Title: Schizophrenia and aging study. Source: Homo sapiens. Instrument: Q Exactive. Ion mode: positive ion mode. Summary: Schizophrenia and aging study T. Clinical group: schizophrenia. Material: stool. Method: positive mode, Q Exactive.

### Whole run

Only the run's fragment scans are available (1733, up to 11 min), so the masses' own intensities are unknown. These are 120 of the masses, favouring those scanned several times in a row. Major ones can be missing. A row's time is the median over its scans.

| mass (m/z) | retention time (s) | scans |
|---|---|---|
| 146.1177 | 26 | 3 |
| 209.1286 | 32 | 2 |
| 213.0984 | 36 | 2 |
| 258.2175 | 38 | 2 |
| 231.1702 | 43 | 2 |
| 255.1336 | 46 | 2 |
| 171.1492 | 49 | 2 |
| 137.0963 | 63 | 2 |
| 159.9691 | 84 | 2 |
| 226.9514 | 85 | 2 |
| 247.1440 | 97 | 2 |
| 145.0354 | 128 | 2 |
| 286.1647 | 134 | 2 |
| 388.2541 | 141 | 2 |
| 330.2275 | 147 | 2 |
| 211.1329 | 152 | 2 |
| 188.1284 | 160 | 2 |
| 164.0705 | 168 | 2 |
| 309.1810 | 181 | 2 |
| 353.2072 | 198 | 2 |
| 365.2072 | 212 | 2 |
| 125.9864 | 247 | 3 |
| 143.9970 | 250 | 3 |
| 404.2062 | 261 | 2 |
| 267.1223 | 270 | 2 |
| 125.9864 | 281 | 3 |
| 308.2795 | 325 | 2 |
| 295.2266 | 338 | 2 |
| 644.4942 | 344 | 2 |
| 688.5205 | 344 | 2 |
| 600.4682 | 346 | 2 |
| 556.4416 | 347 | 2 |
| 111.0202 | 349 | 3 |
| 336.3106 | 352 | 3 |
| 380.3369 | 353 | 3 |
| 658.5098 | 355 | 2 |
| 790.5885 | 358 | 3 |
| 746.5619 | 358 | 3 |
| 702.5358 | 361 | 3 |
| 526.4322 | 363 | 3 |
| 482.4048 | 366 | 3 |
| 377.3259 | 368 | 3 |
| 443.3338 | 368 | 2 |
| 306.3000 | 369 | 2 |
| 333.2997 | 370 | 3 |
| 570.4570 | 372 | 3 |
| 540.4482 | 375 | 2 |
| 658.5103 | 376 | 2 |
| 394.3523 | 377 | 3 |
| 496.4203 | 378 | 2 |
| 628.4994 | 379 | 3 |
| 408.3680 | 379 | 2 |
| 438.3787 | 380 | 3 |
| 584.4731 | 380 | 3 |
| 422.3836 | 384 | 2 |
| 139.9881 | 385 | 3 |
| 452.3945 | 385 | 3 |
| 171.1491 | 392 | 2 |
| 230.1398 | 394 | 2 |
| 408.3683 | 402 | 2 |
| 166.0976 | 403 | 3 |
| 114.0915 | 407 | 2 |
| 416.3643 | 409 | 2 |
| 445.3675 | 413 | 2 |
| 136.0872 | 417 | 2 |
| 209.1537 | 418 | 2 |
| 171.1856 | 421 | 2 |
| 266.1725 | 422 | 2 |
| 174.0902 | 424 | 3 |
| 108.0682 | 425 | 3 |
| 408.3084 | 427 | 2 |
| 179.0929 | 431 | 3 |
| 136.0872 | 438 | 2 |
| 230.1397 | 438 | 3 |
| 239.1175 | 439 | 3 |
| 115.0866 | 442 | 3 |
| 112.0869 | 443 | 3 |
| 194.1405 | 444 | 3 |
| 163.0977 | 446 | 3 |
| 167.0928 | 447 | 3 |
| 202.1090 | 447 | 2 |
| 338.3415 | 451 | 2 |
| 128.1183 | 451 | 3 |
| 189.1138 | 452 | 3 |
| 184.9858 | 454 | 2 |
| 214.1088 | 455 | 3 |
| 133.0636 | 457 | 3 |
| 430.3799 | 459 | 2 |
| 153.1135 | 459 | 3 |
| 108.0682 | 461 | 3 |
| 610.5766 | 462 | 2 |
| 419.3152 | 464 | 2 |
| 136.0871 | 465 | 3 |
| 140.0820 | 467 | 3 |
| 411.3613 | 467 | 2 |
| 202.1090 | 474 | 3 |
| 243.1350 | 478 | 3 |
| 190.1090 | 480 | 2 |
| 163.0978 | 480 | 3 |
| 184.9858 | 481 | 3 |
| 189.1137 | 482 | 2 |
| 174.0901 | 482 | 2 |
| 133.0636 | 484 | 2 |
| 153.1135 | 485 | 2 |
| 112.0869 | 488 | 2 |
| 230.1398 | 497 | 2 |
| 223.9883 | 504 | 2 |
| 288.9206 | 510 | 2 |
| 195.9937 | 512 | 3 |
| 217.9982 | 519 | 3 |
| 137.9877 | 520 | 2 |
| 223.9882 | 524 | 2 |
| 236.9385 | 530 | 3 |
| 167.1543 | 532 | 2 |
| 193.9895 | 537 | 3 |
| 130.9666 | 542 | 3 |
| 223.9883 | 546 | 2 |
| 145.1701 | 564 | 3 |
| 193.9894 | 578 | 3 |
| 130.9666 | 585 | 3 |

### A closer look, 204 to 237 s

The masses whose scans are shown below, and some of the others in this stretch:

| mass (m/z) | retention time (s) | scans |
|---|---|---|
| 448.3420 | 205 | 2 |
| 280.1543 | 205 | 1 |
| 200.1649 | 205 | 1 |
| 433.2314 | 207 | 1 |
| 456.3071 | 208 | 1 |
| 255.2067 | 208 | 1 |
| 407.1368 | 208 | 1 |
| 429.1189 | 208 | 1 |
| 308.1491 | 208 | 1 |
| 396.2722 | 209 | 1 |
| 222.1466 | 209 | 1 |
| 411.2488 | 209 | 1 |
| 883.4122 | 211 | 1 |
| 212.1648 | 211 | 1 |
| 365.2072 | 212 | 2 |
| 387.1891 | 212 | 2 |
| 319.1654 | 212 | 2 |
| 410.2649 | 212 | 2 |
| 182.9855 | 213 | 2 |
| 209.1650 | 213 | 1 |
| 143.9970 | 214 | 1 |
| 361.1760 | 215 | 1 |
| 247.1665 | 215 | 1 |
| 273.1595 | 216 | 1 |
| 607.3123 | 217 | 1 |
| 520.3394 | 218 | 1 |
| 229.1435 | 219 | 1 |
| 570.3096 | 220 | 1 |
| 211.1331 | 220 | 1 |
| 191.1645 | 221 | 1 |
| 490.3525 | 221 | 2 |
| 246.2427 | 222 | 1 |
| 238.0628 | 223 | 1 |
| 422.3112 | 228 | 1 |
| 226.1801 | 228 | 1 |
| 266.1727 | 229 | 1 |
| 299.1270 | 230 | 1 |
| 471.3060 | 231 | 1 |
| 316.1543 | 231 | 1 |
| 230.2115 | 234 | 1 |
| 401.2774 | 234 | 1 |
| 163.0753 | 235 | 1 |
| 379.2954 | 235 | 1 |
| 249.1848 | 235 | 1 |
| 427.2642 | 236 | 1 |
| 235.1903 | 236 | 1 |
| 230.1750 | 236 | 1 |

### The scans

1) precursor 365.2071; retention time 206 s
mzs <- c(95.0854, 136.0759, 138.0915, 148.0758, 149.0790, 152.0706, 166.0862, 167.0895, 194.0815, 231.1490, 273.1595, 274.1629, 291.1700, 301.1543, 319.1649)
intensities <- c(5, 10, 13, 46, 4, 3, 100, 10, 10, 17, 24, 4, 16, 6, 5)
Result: Best ion formula, uncertain: C19H29N2O5+. Confidence 0.75.
Fragment ions:
- 95.0854 = C7H11+
- 136.0759 = C8H10NO+
- 138.0915 = C8H12NO+
- 148.0758 = C9H10NO+
- 166.0862 = C9H12NO2+
- 194.0815 = C10H12NO3+
- 231.1490 = C14H19N2O+
- 273.1595 = C16H21N2O2+ (C3H8O3 lost)
- 291.1700 = C16H23N2O3+ (C3H6O2 lost)
- 301.1543 = C17H21N2O3+
- 319.1649 = C17H23N2O4+ (C2H6O lost)

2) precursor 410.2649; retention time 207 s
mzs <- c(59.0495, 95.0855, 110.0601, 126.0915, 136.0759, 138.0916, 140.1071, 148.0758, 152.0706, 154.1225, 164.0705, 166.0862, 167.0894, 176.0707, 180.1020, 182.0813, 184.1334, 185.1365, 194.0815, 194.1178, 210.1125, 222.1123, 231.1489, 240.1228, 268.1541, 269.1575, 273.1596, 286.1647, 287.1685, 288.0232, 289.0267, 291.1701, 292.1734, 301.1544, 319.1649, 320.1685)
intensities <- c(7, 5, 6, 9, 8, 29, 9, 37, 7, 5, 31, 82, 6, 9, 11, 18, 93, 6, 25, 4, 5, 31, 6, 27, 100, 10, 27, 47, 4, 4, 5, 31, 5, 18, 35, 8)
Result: Best ion formula, uncertain: C21H36N3O5+. Confidence 0.76.
Fragment ions:
- 59.0495 = C3H7O+
- 95.0855 = C7H11+
- 110.0601 = C6H8NO+
- 126.0915 = C7H12NO+
- 136.0759 = C8H10NO+
- 138.0916 = C8H12NO+
- 140.1071 = C8H14NO+
- 148.0758 = C9H10NO+
- 152.0706 = C8H10NO2+
- 154.1225 = C9H16NO+
- 164.0705 = C9H10NO2+
- 166.0862 = C9H12NO2+
- 176.0707 = C10H10NO2+
- 180.1020 = C10H14NO2+
- 182.0813 = C9H12NO3+
- 184.1334 = C10H18NO2+
- 194.0815 = C10H12NO3+
- 194.1178 = C11H16NO2+
- 210.1125 = C11H16NO3+
- 222.1123 = C12H16NO3+
- 231.1489 = C14H19N2O+
- 240.1228 = C12H18NO4+
- 268.1541 = C14H22NO4+
- 286.1647 = C14H24NO5+
- 291.1701 = C16H23N2O3+

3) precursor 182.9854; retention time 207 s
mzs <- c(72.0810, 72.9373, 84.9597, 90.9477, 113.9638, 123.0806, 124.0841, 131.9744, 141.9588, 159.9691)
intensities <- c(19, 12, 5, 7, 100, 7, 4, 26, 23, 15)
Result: Likely inorganic or metal-containing ion. Confidence 0.80.

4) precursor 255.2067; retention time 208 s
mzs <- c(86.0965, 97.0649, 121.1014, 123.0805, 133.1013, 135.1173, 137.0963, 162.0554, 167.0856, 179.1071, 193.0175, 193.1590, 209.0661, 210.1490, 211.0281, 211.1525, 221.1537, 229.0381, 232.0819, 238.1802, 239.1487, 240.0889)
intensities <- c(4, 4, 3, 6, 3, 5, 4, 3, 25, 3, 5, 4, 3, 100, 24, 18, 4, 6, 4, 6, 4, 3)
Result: Best ion formula, uncertain: C14H27N2O2+. Confidence 0.77.
Fragment ions:
- 86.0965 = C5H12N+
- 123.0805 = C8H11O+
- 135.1173 = C10H15+
- 137.0963 = C9H13O+
- 193.1590 = C13H21O+ (CH6N2O lost)
- 210.1490 = C12H20NO2+ (C2H7N lost)
- 238.1802 = C14H24NO2+ (NH3 lost)

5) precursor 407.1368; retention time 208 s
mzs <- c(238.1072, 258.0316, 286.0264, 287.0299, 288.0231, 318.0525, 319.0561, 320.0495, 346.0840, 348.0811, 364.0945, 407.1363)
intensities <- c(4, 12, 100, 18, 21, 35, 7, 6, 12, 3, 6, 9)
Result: Amlodipine metabolite M9, CCOC(=O)c1c(COCCN)nc(C)c(C(=O)OC)c1-c1ccccc1Cl; C20H23ClN2O5, [M+H]+. No standard was run. Much of the strong signal is not assigned to this ion.

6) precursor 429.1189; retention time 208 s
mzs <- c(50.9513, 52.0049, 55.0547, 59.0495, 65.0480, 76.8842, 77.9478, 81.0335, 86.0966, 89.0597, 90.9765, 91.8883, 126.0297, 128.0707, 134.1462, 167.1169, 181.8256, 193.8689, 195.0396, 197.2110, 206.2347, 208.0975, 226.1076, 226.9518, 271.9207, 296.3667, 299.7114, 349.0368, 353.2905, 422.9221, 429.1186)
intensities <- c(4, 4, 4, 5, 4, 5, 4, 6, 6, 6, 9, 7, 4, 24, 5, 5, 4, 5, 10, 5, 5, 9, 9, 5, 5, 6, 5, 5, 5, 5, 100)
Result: Elutes with scan 5, and the two masses fit one molecule, C20H23ClN2O5, as [M+H]+ there and [M+Na]+ here. The ion is then C20H23ClN2NaO5+.

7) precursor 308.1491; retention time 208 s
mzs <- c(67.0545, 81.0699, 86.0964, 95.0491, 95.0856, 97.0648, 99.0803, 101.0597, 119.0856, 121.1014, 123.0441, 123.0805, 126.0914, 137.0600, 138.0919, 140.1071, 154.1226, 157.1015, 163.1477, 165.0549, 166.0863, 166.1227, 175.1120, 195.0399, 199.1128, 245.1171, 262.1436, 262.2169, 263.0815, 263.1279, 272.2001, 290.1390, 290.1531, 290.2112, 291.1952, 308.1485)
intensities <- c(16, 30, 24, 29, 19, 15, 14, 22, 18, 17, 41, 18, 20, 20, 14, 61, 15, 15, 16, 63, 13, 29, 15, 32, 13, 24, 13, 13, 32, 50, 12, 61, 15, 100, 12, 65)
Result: Ion formula C16H22NO5+; adduct and structure open. Confidence 0.98.
Fragment ions:
- 67.0545 = C5H7+
- 81.0699 = C6H9+
- 86.0964 = C5H12N+
- 95.0491 = C6H7O+
- 95.0856 = C7H11+
- 97.0648 = C6H9O+
- 99.0803 = C6H11O+
- 101.0597 = C5H9O2+
- 119.0856 = C9H11+
- 121.1014 = C9H13+
- 123.0441 = C7H7O2+
- 123.0805 = C8H11O+
- 126.0914 = C7H12NO+
- 137.0600 = C8H9O2+
- 138.0919 = C8H12NO+
- 140.1071 = C8H14NO+
- 154.1226 = C9H16NO+
- 157.1015 = C12H13+
- 163.1477 = C12H19+
- 165.0549 = C9H9O3+
- 166.0863 = C9H12NO2+
- 166.1227 = C10H16NO+
- 175.1120 = C12H15O+
- 245.1171 = C15H17O3+ (CH5NO2 lost)
- 262.1436 = C15H20NO3+ (CH2O2 lost)
- 263.1279 = C15H19O4+ (CH3NO lost)
- 290.1390 = C16H20NO4+ (H2O lost)
- 308.1485 = C16H22NO5+ (precursor)

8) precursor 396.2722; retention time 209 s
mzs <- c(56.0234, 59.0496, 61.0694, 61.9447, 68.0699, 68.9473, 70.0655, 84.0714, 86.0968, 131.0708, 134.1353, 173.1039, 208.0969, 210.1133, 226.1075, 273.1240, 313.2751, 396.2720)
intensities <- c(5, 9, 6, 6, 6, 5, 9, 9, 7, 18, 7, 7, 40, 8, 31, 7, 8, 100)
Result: Ion formula C20H39NNaO5+; adduct and structure open. Another ion of the same compound would help confirm this.

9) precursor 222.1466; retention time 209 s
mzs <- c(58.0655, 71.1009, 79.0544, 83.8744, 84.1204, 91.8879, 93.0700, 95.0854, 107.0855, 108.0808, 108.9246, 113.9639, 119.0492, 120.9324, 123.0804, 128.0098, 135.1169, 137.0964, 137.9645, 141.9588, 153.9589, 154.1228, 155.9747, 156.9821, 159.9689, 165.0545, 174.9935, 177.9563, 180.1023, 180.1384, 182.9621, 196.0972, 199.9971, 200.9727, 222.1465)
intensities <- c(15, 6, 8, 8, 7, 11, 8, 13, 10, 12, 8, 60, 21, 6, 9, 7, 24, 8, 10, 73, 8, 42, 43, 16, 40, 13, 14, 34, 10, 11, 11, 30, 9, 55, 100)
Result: Likely inorganic or metal-containing ion. This scan alone may not settle the call. Confidence 0.78.

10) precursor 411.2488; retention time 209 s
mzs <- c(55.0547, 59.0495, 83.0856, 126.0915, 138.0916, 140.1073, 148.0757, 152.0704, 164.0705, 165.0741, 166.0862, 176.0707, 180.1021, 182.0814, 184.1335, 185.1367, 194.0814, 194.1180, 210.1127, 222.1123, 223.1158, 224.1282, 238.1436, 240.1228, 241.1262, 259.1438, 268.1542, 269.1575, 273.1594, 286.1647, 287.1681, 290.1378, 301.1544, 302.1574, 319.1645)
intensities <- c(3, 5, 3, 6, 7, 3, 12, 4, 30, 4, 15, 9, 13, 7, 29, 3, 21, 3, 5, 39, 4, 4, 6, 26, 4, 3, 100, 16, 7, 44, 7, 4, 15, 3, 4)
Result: Best ion formula, uncertain: C21H35N2O6+. Confidence 0.59.
Fragment ions:
- 59.0495 = C3H7O+
- 126.0915 = C7H12NO+
- 138.0916 = C8H12NO+
- 148.0757 = C9H10NO+
- 152.0704 = C8H10NO2+
- 164.0705 = C9H10NO2+
- 166.0862 = C9H12NO2+
- 176.0707 = C10H10NO2+
- 180.1021 = C10H14NO2+
- 182.0814 = C9H12NO3+
- 184.1335 = C10H18NO2+
- 194.0814 = C10H12NO3+
- 210.1127 = C11H16NO3+
- 222.1123 = C12H16NO3+
- 224.1282 = C12H18NO3+
- 238.1436 = C13H20NO3+
- 240.1228 = C12H18NO4+
- 268.1542 = C14H22NO4+
- 286.1647 = C14H24NO5+

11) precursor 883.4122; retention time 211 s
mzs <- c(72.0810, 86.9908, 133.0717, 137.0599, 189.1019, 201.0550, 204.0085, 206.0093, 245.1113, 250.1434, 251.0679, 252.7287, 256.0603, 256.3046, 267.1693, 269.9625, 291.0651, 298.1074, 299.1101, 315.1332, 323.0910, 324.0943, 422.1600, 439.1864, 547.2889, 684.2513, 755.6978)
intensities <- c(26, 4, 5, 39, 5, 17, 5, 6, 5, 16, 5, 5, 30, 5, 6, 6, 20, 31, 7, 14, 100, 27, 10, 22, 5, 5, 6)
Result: By mass alone: 137.0599 C8H9O2+, 72.0810 C4H10N+. No formula scored well. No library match.

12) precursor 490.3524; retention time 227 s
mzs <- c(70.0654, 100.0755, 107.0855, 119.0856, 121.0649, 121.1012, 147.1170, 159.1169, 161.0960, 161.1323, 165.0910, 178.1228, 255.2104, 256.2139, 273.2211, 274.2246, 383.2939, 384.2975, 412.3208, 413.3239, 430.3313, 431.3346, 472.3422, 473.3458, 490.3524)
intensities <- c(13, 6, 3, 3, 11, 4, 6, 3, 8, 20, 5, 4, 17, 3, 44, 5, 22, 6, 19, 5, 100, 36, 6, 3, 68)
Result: C29H48NO5+; most likely C29H47NO5 as [M+H]+. No structure assigned. Confidence 0.93.
Chance of each structure for C29H47NO5 [M+H]+:
- CC(=O)OC1CC(CO)CNC12OC1CC3C4CCC5CC(O)CCC5(C)C4CCC3(C)C1C2C (in silico), p=15%
- CC(=O)OC1CCC2(C)C(CCC3C2CCC2(C)C3CC3OC4(NCC(CO)CC4O)C(C)C32)C1 (in silico), p=3%
- other, p=82%
Fragment ions:
- 70.0654 = C4H8N+
- 100.0755 = C5H10NO+
- 121.0649 = C8H9O+
- 121.1012 = C9H13+
- 147.1170 = C11H15+
- 161.0960 = C11H13O+
- 161.1323 = C12H17+
- 165.0910 = C10H13O2+
- 255.2104 = C19H27+
- 273.2211 = C19H29O+
- 383.2939 = C26H39O2+
- 412.3208 = C27H42NO2+ (C2H6O3 lost)
- 430.3313 = C27H44NO3+ (C2H4O2 lost)
- 472.3422 = C29H46NO4+ (H2O lost)
- 490.3524 = C29H48NO5+ (precursor)

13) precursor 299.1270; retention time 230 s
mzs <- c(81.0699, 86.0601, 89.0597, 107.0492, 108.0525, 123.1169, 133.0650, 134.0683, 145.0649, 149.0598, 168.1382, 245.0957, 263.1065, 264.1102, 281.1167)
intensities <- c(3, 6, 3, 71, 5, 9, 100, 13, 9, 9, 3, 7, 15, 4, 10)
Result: Putatively Enterolactone (C18H18O4, [M+H]+): O=C1OCC(Cc2cccc(O)c2)C1Cc1cccc(O)c1 Isomers are not excluded.
Fragment ions:
- 107.0492 = C7H7O+ (*Cc1cccc(O)c1)
- 133.0650 = C9H9O+
- 145.0649 = C10H9O+
- 149.0598 = C9H9O2+
- 245.0957 = C18H13O+ (3 H2O lost)
- 263.1065 = C18H15O2+ (2 H2O lost)
- 281.1167 = C18H17O3+ (H2O lost)

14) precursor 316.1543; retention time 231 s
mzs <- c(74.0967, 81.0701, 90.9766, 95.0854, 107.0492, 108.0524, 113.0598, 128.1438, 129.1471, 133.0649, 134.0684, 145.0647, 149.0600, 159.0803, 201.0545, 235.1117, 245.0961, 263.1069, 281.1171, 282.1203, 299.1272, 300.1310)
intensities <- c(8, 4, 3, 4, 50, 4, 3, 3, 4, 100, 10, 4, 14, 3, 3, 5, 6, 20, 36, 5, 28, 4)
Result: Appears at about the same time as scan 13, and together they fit one molecule, C18H18O4, as [M+H]+ there and [M+NH4]+ here. The ion is then C18H22NO4+.
Fragment ions:
- 95.0854 = C7H11+
- 107.0492 = C7H7O+
- 133.0649 = C9H9O+
- 149.0600 = C9H9O2+
- 235.1117 = C17H15O+
- 245.0961 = C18H13O+
- 263.1069 = C18H15O2+ (2 H2O + NH3 lost)
- 281.1171 = C18H17O3+ (H2O + NH3 lost)
- 299.1272 = C18H19O4+ (NH3 lost)

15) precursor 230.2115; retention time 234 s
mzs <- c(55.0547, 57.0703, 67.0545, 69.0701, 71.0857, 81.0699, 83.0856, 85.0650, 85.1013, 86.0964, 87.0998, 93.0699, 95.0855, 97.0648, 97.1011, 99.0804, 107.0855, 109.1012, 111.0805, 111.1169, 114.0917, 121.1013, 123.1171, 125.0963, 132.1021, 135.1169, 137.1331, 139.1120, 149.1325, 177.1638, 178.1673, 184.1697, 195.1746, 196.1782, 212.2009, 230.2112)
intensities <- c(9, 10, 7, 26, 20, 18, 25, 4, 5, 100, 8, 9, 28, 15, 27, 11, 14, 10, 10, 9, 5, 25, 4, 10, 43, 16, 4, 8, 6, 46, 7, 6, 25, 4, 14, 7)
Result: Ion formula C13H28NO2+; adduct and structure open. Confidence 1.00.
Fragment ions:
- 55.0547 = C4H7+
- 57.0703 = C4H9+
- 67.0545 = C5H7+
- 69.0701 = C5H9+
- 71.0857 = C5H11+
- 81.0699 = C6H9+
- 83.0856 = C6H11+
- 85.0650 = C5H9O+
- 85.1013 = C6H13+
- 86.0964 = C5H12N+
- 93.0699 = C7H9+
- 95.0855 = C7H11+
- 97.0648 = C6H9O+
- 97.1011 = C7H13+
- 99.0804 = C6H11O+
- 107.0855 = C8H11+
- 109.1012 = C8H13+
- 111.0805 = C7H11O+
- 111.1169 = C8H15+
- 114.0917 = C6H12NO+
- 121.1013 = C9H13+
- 125.0963 = C8H13O+
- 132.1021 = C6H14NO2+ (C7H14 lost)
- 135.1169 = C10H15+
- 149.1325 = C11H17+
- 177.1638 = C13H21+ (2 H2O + NH3 lost)
- 184.1697 = C11H22NO+ (C2H6O lost)
- 195.1746 = C13H23O+ (H2O + NH3 lost)
- 212.2009 = C13H26NO+ (H2O lost)
- 230.2112 = C13H28NO2+ (precursor)

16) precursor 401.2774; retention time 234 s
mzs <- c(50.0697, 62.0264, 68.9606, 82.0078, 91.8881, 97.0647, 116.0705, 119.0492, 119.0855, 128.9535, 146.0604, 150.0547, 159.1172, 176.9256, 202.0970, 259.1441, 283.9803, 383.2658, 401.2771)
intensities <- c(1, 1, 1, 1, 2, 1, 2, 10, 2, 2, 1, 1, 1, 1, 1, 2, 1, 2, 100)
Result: Ion formula C22H38N2NaO3+; adduct and structure open. Another ion of the same compound would help confirm this. Confidence 0.92.
Fragment ions:
- 97.0647 = C6H9O+
- 116.0705 = C5H10NO2+
- 119.0492 = C8H7O+
- 119.0855 = C9H11+
- 146.0604 = C9H8NO+
- 150.0547 = C8H8NO2+
- 159.1172 = C12H15+
- 202.0970 = C11H15NaO2+•
- 401.2771 = C22H38N2NaO3+ (precursor)

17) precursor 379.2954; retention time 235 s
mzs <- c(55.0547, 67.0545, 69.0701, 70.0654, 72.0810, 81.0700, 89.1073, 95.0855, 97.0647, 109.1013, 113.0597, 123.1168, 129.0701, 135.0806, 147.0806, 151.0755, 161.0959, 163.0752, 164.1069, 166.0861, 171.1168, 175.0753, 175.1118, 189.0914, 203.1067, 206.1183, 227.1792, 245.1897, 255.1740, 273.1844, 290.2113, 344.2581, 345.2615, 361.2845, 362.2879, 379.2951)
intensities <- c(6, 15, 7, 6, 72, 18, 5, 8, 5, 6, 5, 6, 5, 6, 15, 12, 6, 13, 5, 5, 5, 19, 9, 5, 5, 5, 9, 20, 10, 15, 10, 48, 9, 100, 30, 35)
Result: C22H39N2O3+; most likely C22H38N2O3 as [M+H]+. No structure assigned. Confidence 0.88.
Fragment ions:
- 55.0547 = C4H7+
- 67.0545 = C5H7+
- 69.0701 = C5H9+
- 70.0654 = C4H8N+
- 72.0810 = C4H10N+
- 81.0700 = C6H9+
- 89.1073 = C4H13N2+
- 95.0855 = C7H11+
- 97.0647 = C6H9O+
- 109.1013 = C8H13+
- 113.0597 = C6H9O2+
- 123.1168 = C9H15+
- 129.0701 = C10H9+
- 135.0806 = C9H11O+
- 147.0806 = C10H11O+
- 151.0755 = C9H11O2+
- 161.0959 = C11H13O+
- 163.0752 = C10H11O2+
- 164.1069 = C10H14NO+
- 166.0861 = C9H12NO2+
- 171.1168 = C13H15+
- 175.0753 = C11H11O2+
- 175.1118 = C12H15O+
- 189.0914 = C12H13O2+
- 203.1067 = C13H15O2+
- 206.1183 = C12H16NO2+
- 245.1897 = C17H25O+
- 290.2113 = C18H28NO2+ (C4H11NO lost)
- 344.2581 = C22H34NO2+ (H2O + NH3 lost)
- 361.2845 = C22H37N2O2+ (H2O lost)
- 379.2951 = C22H39N2O3+ (precursor)

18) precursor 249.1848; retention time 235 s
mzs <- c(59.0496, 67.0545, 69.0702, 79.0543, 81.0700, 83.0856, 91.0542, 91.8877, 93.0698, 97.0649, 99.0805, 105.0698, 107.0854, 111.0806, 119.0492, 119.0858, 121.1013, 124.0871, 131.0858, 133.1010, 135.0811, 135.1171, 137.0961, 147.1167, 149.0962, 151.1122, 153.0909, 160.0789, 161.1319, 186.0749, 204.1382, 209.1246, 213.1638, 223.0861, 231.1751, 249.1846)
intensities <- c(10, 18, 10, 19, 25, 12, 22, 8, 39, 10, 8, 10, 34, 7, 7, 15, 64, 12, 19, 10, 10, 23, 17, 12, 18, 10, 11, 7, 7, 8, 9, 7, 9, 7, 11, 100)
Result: Ion formula C16H25O2+; adduct and structure open. Confidence 1.00.
Fragment ions:
- 59.0496 = C3H7O+
- 67.0545 = C5H7+
- 69.0702 = C5H9+
- 79.0543 = C6H7+
- 81.0700 = C6H9+
- 83.0856 = C6H11+
- 91.0542 = C7H7+
- 93.0698 = C7H9+
- 97.0649 = C6H9O+
- 99.0805 = C6H11O+
- 105.0698 = C8H9+
- 107.0854 = C8H11+
- 111.0806 = C7H11O+
- 119.0492 = C8H7O+
- 119.0858 = C9H11+
- 121.1013 = C9H13+
- 131.0858 = C10H11+
- 133.1010 = C10H13+
- 135.0811 = C9H11O+
- 135.1171 = C10H15+
- 137.0961 = C9H13O+
- 147.1167 = C11H15+
- 149.0962 = C10H13O+
- 151.1122 = C10H15O+ (C6H10O lost)
- 153.0909 = C9H13O2+ (C7H12 lost)
- 161.1319 = C12H17+ (C4H8O2 lost)
- 213.1638 = C16H21+ (2 H2O lost)
- 231.1751 = C16H23O+ (H2O lost)
- 249.1846 = C16H25O2+ (precursor)

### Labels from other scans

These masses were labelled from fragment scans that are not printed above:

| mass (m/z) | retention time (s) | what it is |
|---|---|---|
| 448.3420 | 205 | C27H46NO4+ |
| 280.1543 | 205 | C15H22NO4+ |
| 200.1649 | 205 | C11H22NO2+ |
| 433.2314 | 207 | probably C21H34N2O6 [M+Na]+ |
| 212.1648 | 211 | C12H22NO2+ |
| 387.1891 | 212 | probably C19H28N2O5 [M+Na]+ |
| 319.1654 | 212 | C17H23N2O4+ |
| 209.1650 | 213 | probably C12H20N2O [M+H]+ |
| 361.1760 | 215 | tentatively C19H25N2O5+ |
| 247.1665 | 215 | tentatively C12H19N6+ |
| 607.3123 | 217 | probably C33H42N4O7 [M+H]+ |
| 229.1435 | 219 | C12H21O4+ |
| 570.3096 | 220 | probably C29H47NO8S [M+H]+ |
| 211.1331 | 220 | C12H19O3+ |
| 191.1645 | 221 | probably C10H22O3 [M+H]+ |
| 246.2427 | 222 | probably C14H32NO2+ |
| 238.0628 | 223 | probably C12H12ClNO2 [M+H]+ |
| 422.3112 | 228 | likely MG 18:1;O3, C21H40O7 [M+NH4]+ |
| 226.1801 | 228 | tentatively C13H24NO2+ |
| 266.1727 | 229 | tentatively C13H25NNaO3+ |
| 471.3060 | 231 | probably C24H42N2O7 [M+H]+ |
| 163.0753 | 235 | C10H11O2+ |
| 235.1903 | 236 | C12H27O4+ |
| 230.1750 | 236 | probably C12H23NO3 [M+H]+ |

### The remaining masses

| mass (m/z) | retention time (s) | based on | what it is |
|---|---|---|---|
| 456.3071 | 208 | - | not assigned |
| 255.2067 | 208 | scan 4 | tentatively C14H27N2O2+ |
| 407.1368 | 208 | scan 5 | likely Amlodipine metabolite M9, C20H23ClN2O5 [M+H]+ (the spectrum may be mixed) |
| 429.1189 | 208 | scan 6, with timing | probably [M+Na]+ of the molecule that gives 407.1368 (likely Amlodipine metabolite M9) |
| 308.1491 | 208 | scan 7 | C16H22NO5+ |
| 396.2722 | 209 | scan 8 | probably C20H39NNaO5+ |
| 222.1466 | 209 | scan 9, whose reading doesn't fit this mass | not assigned |
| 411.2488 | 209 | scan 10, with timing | probably [M+H]+ of the molecule that gives 433.2314 (C21H34N2O6) |
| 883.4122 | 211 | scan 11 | not assigned |
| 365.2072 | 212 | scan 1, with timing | probably [M+H]+ of the molecule that gives 387.1891 (C19H28N2O5) |
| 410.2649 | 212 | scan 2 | tentatively C21H36N3O5+ |
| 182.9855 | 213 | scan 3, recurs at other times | probably an inorganic or metal-containing ion (perhaps background, or a peak's tail) |
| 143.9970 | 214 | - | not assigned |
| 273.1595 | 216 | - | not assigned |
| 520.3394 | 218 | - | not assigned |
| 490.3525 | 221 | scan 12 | probably C29H47NO5 [M+H]+ |
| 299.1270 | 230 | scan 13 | putatively Enterolactone, C18H18O4 [M+H]+ |
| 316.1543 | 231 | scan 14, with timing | probably [M+NH4]+ of the molecule that gives 299.1270 (putatively Enterolactone) |
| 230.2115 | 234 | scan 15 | C13H28NO2+ |
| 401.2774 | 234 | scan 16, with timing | probably [M+Na]+ of the molecule that gives 379.2954 (C22H38N2O3) |
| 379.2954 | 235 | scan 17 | probably C22H38N2O3 [M+H]+ |
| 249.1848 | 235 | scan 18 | C16H25O2+ |
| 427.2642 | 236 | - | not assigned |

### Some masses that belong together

- At 207 s, 2 masses probably come from one molecule, C21H34N2O6: 433.2314 [M+Na]+ and 411.2488 [M+H]+.
- At 208 s, 2 masses probably come from one molecule, likely Amlodipine metabolite M9 (C20H23ClN2O5): 407.1368 [M+H]+ and 429.1189 [M+Na]+.
- At 212 s, 2 masses probably come from one molecule, C19H28N2O5: 387.1891 [M+Na]+ and 365.2072 [M+H]+.
- At 230 s, 2 masses probably come from one molecule, putatively Enterolactone (C18H18O4): 299.1270 [M+H]+ and 316.1543 [M+NH4]+.
- At 235 s, 2 masses probably come from one molecule, C22H38N2O3: 379.2954 [M+H]+ and 401.2774 [M+Na]+.